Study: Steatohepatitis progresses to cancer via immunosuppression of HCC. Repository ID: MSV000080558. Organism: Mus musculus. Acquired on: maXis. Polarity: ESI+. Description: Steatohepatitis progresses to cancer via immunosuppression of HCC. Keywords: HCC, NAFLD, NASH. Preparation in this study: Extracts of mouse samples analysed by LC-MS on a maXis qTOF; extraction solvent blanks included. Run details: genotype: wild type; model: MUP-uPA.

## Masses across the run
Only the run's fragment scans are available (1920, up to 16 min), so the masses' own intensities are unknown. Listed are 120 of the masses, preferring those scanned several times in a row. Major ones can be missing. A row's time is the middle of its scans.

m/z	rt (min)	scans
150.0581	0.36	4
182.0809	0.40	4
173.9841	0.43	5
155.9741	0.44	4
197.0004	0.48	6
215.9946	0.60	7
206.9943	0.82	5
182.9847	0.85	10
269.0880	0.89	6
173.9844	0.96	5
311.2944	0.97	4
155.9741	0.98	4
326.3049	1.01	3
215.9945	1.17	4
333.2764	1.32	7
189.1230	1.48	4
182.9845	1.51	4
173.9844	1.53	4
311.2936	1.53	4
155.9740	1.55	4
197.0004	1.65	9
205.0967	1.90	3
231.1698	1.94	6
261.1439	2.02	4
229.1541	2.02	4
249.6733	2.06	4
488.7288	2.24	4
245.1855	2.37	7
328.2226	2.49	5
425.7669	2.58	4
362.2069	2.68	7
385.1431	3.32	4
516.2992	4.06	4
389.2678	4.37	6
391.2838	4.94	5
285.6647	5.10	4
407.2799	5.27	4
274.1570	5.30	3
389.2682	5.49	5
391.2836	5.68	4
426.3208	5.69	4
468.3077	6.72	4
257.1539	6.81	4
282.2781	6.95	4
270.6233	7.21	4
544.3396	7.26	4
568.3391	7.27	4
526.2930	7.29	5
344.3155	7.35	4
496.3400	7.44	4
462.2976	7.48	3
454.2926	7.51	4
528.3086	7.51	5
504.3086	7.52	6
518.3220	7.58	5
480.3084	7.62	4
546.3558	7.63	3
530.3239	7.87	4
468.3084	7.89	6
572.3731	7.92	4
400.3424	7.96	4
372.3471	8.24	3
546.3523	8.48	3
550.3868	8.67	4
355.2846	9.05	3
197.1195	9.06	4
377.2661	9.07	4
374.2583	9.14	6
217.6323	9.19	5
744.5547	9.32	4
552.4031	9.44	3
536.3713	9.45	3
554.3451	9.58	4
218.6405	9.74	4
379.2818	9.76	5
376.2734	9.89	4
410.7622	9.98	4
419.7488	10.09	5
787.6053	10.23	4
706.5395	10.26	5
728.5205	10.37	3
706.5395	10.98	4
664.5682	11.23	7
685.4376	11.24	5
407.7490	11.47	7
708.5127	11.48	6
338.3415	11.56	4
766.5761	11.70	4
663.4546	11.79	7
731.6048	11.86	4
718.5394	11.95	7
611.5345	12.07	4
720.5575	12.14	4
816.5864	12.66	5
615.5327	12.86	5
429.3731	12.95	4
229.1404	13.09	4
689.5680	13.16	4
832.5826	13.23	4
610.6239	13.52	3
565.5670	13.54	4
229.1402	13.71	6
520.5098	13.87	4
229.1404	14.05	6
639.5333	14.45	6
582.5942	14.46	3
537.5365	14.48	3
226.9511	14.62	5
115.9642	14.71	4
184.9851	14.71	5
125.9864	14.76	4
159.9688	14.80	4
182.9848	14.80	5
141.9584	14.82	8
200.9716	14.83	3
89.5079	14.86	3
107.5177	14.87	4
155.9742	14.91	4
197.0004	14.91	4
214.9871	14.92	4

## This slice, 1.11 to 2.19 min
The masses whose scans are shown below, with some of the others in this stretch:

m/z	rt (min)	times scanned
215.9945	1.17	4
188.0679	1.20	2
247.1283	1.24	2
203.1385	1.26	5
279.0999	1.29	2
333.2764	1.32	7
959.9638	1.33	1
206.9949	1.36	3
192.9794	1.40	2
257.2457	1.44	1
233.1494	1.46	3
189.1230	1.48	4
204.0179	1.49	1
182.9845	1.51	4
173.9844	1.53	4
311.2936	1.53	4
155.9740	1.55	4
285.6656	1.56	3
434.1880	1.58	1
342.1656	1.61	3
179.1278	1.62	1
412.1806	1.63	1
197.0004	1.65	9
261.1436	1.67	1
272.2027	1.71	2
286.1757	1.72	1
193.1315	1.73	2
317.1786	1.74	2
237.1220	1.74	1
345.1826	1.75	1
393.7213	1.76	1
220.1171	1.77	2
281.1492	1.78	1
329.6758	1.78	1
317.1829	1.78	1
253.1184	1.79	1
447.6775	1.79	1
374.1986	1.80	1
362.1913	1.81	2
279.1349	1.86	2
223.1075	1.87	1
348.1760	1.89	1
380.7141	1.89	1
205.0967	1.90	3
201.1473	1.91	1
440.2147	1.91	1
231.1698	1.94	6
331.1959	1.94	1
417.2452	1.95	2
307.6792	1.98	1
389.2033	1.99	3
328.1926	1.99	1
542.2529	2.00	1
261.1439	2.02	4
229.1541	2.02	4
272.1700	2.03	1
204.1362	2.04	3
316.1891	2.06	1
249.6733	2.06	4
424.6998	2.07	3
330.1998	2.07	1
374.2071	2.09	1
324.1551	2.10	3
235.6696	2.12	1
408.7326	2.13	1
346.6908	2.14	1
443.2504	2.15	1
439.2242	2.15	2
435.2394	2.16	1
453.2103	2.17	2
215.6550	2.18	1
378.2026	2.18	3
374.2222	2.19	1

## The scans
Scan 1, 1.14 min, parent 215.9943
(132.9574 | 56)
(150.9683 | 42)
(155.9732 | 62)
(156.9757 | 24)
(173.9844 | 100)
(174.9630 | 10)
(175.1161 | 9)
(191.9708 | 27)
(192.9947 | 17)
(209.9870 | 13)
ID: Reads as inorganic or metal-containing ion. (p = 0.65)

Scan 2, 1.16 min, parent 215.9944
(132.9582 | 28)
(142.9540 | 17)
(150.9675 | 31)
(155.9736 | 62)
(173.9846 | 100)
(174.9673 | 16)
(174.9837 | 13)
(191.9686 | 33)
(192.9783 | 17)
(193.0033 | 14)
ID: Reads as inorganic or metal-containing ion. (p = 0.80)

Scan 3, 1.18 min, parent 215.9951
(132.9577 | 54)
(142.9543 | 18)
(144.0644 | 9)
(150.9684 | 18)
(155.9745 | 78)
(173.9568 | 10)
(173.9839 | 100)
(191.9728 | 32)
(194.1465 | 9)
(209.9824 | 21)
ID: Reads as inorganic or metal-containing ion. (p = 0.80)

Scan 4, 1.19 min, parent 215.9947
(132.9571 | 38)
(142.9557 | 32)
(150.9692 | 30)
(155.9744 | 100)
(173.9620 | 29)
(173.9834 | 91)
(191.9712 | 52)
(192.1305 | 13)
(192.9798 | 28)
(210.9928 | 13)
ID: Reads as inorganic or metal-containing ion. (p = 0.80)

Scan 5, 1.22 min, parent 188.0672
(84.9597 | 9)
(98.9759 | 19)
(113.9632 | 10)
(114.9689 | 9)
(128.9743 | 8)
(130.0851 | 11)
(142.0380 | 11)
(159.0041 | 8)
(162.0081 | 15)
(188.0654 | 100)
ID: Best ion formula, uncertain: C6H10N3O4+. A better scan would help confirm this.

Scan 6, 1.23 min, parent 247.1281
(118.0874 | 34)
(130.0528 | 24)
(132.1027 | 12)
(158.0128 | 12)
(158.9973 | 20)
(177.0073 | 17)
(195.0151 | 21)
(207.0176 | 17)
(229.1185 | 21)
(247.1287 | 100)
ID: Composition C10H19N2O5+; not identified further. A better scan would help confirm this.

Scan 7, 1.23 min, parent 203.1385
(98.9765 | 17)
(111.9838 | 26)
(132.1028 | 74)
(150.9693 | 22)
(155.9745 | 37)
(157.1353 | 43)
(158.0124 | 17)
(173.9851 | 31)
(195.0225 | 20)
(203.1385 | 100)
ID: Composition C9H19N2O3+; not identified further. A better scan would help confirm this. Some main peaks are unassigned, so the spectrum may be mixed.

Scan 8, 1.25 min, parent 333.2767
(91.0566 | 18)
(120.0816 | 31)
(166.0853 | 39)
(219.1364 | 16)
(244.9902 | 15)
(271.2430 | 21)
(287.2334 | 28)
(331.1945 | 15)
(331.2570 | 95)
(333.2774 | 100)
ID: Small ions: 120.0816 C8H10N+. Formula: undetermined. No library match.

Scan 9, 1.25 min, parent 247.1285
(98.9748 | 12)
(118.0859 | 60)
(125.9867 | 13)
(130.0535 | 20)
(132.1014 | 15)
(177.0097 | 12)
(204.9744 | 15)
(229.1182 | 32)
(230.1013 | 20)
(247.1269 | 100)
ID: Neutral losses: NH3 to 230.1013, H2O to 229.1182, C5H7NO3 to 118.0859. Small ions: 118.0859 C5H12NO2+. Formula: undetermined. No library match.

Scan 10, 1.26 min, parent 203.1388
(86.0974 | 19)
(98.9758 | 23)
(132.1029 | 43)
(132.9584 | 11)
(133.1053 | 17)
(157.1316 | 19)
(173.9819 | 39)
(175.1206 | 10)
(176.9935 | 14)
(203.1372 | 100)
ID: Formula: undetermined. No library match.

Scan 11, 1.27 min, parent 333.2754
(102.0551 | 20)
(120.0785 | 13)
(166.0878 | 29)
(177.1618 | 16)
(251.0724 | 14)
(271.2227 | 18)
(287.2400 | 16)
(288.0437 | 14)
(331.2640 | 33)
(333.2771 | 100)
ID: Composition C20H38NaO2+; not identified further. This ion alone may not settle the call. Some main peaks are unassigned, so the spectrum may be mixed.

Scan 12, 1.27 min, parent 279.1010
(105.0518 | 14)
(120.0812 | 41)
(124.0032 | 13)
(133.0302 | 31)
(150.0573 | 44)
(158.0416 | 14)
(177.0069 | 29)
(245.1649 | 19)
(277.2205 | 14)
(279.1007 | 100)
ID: Composition C10H19N2O5S+; not identified further. A better scan would help confirm this.

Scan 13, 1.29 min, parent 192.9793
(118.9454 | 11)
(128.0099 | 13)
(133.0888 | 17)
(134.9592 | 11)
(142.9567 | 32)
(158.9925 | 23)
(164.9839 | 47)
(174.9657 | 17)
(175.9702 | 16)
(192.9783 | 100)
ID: Reads as inorganic or metal-containing ion. (p = 0.65)

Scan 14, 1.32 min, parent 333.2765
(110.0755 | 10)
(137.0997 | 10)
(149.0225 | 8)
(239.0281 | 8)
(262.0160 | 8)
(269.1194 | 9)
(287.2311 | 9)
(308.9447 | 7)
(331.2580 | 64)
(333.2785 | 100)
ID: Best ion formula, uncertain: C22H37O2+. A better scan would help confirm this.

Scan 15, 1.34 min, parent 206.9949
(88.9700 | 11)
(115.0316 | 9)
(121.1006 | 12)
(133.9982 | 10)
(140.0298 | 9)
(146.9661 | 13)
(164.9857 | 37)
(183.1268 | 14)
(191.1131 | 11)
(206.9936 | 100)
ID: Formula: undetermined. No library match.

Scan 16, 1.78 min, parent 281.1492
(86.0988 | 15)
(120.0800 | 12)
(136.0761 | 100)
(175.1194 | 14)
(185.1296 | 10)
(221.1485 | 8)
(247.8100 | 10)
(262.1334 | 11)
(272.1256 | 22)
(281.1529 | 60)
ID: Small ions: 136.0761 C8H10NO+, 120.0800 C8H10N+. Ranked ion formulas (unconfirmed): C14H21N2O4+, score 0.18. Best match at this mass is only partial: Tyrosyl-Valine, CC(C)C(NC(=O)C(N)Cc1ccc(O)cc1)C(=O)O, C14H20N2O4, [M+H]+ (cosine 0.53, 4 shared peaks).

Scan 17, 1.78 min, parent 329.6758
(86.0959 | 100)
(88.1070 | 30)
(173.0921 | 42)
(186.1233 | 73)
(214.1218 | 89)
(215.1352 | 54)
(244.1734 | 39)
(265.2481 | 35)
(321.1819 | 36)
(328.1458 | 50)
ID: Small ions: 86.0959 C5H12N+. Formula: undetermined. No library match.

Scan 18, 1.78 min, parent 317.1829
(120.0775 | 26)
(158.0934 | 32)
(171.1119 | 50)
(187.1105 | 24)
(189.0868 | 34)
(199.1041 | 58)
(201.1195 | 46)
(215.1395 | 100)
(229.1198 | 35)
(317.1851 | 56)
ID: C13H25N4O5+; most likely C13H24N4O5 as [M+H]+. No structure assigned. A better scan would help confirm this. (p = 0.79).
Peak formulas, by exact mass:
120.0775 C3H10N3O2+
171.1119 C8H15N2O2+
187.1105 C11H13N3+•
189.0868 C7H13N2O4+
199.1041 C4H15N4O5+
215.1395 C10H19N2O3+
229.1198 C13H15N3O+•
317.1851 C13H25N4O5+ (precursor)

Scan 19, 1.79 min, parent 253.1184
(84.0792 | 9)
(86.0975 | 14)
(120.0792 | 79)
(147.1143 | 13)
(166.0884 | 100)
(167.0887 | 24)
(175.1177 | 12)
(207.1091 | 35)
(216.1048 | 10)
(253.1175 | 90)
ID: C12H17N2O4+; most likely C12H16N2O4 as [M+H]+. No structure assigned.

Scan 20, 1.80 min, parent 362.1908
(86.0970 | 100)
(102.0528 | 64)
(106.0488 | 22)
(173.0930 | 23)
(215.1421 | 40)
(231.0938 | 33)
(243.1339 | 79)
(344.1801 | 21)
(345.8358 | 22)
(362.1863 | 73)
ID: Neutral losses: H2O to 344.1801. Small ions: 86.0970 C5H12N+. Formula: undetermined. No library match.

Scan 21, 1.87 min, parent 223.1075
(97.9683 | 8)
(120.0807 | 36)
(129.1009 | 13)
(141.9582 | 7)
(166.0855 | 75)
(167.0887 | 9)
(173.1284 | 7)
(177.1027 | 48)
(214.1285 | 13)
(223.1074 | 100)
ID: Likely Glycyl-phenylalanine, NCC(=O)NC(Cc1ccccc1)C(=O)O or a close isomer (C11H14N2O3, [M+H]+). (p = 0.90). Class: Carboxylic acids and derivatives. A better scan would help confirm this.
Peak formulas, by exact mass:
120.0807 C8H10N+
166.0855 C9H12NO2+
177.1027 C10H13N2O+
223.1074 C11H15N2O3+ (precursor)

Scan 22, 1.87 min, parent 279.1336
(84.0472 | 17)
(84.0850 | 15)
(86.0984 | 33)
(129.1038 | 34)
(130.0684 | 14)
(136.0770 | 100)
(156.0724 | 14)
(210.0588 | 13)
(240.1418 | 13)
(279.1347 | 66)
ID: Best ion formula, uncertain: C14H19N2O4+. Some main peaks are unassigned, so the spectrum may be mixed.

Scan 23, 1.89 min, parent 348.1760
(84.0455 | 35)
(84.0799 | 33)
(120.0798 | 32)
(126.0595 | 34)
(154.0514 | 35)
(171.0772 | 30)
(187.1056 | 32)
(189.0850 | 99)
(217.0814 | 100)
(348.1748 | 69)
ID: Best ion formula, uncertain: C14H26N3O7+. A better scan would help confirm this.

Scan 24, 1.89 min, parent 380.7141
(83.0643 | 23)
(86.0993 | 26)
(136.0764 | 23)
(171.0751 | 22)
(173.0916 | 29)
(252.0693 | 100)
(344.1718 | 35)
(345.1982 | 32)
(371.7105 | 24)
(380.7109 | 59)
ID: Small ions: 173.0916 C7H13N2O3+, 136.0764 C8H10NO+. Formula: undetermined. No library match.

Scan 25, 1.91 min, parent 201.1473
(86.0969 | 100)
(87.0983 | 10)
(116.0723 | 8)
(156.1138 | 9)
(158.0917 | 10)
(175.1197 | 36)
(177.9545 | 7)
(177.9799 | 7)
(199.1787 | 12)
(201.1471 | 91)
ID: Small ions: 158.0917 C6H12N3O2+. Formula: undetermined. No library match.

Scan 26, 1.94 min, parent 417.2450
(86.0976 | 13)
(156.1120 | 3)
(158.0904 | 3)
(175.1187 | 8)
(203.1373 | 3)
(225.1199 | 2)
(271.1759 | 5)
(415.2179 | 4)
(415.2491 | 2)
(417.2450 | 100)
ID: Composition C17H33N6O6+; not identified further. A better scan would help confirm this.

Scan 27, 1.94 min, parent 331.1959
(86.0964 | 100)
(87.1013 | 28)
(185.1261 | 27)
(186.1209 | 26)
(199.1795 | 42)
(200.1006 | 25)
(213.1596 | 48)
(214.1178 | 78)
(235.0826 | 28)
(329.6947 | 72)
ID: Small ions: 86.0964 C5H12N+. Formula: undetermined. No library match.

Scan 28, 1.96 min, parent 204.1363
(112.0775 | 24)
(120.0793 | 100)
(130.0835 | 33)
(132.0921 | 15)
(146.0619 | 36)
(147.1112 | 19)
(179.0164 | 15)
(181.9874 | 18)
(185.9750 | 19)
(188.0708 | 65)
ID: Formula: undetermined. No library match.

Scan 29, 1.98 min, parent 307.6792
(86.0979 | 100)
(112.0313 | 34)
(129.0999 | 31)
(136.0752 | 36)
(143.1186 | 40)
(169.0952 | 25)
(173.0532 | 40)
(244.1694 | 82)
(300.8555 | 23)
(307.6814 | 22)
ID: Formula: undetermined. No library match.

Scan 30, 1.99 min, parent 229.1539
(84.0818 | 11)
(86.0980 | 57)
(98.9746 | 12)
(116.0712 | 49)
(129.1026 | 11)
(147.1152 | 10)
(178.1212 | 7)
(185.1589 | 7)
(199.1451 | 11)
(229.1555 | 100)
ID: C11H21N2O3+; most likely C11H20N2O3 as [M+H]+. No structure assigned.

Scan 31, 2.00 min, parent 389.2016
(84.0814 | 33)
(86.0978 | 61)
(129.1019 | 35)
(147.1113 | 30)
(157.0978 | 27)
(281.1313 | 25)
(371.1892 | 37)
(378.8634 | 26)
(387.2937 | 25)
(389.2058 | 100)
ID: Small ions: 84.0814 C5H10N+. Formula: undetermined. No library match.

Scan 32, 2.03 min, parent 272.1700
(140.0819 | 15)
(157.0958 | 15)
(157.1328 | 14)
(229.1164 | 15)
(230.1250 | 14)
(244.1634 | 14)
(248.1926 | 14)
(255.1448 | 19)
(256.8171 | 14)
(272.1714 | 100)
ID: Best ion formula, uncertain: C11H22N5O3+. A better scan would help confirm this.

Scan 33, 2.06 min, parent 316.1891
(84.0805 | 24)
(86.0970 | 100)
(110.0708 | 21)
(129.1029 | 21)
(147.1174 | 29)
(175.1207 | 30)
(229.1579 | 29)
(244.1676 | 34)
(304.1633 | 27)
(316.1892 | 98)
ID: Small ions: 147.1174 C11H15+, 129.1029 C6H13N2O+, 110.0708 C5H8N3+, 86.0970 C5H12N+, 84.0805 C5H10N+. Formula: undetermined. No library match.

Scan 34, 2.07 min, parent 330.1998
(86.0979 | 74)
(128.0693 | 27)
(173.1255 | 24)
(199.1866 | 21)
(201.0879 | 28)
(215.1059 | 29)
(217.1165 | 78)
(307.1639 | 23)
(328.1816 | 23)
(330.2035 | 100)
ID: Formula: undetermined. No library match.

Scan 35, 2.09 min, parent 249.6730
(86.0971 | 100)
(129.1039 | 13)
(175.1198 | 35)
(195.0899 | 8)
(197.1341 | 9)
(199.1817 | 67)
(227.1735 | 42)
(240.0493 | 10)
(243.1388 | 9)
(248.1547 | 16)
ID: Formula: undetermined. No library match.

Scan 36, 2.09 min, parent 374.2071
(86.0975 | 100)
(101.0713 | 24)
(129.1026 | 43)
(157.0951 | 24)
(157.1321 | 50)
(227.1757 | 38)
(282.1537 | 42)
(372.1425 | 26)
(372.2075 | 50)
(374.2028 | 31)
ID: Best ion formula, uncertain: C20H28N3O4+. This ion alone may not settle the call.

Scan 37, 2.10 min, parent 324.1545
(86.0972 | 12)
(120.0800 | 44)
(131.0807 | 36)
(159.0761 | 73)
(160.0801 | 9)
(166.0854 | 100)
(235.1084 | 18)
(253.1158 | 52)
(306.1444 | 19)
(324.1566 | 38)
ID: Likely Ala-Ser-Phe, CC(N)C(=O)NC(CO)C(=O)NC(Cc1ccccc1)C(=O)O or a close isomer (C15H21N3O5, [M+H]+). (p = 0.73).
Peak formulas, by exact mass:
86.0972 C5H12N+
120.0800 C8H10N+
131.0807 C5H11N2O2+
159.0761 C6H11N2O3+
166.0854 C9H12NO2+
235.1084 C12H15N2O3+
306.1444 C15H20N3O4+
324.1566 C15H22N3O5+ (precursor)

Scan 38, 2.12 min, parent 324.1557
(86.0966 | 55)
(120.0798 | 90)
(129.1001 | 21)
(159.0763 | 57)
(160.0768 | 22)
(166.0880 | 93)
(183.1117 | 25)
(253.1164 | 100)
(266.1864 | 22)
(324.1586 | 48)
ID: Best ion formula, uncertain: C15H22N3O5+.

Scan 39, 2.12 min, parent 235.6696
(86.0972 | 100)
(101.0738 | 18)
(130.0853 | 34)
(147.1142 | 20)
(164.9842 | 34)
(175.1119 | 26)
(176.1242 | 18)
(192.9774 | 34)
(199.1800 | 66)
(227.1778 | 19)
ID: Formula: undetermined. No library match.

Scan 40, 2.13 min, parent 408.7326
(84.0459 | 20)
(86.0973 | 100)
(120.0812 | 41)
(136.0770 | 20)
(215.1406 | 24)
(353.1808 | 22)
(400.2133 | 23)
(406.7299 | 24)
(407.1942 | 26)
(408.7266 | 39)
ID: Small ions: 120.0812 C8H10N+. Formula: undetermined. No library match.

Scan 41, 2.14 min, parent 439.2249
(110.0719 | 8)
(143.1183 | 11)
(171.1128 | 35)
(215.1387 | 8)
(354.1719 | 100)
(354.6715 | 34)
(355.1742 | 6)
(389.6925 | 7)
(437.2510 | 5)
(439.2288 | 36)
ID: Small ions: 171.1128 C8H15N2O2+, 143.1183 C7H15N2O+. Formula: undetermined. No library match.

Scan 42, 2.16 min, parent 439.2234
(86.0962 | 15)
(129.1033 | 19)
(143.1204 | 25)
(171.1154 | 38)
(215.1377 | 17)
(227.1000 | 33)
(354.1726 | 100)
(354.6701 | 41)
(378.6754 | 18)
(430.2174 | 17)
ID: Small ions: 86.0962 C5H12N+. Formula: undetermined. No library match.

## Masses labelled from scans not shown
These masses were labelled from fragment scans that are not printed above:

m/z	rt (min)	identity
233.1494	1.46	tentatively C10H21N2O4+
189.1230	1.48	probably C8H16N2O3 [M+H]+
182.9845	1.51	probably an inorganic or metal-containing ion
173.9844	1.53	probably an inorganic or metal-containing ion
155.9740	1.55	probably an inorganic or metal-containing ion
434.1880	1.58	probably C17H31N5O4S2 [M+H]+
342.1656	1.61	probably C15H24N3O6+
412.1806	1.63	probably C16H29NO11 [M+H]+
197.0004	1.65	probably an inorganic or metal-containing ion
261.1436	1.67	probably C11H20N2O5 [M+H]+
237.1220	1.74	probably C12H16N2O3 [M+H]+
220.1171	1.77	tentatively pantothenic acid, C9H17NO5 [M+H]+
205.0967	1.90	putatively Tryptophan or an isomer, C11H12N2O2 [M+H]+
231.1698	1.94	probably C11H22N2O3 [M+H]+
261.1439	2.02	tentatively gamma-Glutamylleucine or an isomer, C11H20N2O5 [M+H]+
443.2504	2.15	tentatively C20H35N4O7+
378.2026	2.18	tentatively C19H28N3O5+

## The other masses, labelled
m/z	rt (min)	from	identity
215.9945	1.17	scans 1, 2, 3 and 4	probably an inorganic or metal-containing ion
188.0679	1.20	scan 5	tentatively C6H10N3O4+
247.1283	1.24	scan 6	probably C10H19N2O5+
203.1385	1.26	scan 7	probably C9H19N2O3+ (the spectrum may be mixed)
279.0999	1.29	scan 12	probably C10H19N2O5S+
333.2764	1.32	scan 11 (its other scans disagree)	probably C20H38NaO2+ (the spectrum may be mixed)
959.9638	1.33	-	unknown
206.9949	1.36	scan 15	unknown
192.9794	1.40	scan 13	probably an inorganic or metal-containing ion
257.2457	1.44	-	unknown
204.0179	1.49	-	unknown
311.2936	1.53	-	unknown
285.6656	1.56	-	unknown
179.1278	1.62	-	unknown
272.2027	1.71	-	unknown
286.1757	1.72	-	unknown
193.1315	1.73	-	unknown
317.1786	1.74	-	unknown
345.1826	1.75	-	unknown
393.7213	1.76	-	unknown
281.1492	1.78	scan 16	unknown
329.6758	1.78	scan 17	unknown
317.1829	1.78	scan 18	probably C13H24N4O5 [M+H]+
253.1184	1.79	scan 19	probably C12H16N2O4 [M+H]+
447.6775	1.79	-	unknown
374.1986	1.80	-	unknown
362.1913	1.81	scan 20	unknown
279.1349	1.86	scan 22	tentatively C14H19N2O4+ (the spectrum may be mixed)
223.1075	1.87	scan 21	likely Glycyl-phenylalanine or an isomer, C11H14N2O3 [M+H]+
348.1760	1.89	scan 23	tentatively C14H26N3O7+
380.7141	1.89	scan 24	unknown
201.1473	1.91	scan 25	unknown
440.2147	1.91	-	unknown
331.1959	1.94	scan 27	unknown
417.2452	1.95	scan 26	probably C17H33N6O6+
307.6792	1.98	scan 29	unknown
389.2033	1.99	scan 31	unknown
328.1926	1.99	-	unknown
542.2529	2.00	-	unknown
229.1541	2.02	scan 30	probably C11H20N2O3 [M+H]+
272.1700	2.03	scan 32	tentatively C11H22N5O3+
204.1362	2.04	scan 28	unknown
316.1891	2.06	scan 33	unknown
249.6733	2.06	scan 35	unknown
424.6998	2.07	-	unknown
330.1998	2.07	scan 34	unknown
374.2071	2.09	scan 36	tentatively C20H28N3O4+
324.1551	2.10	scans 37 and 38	likely Ala-Ser-Phe or an isomer, C15H21N3O5 [M+H]+
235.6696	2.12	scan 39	unknown
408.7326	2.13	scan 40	unknown
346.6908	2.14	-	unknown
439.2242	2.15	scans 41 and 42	unknown
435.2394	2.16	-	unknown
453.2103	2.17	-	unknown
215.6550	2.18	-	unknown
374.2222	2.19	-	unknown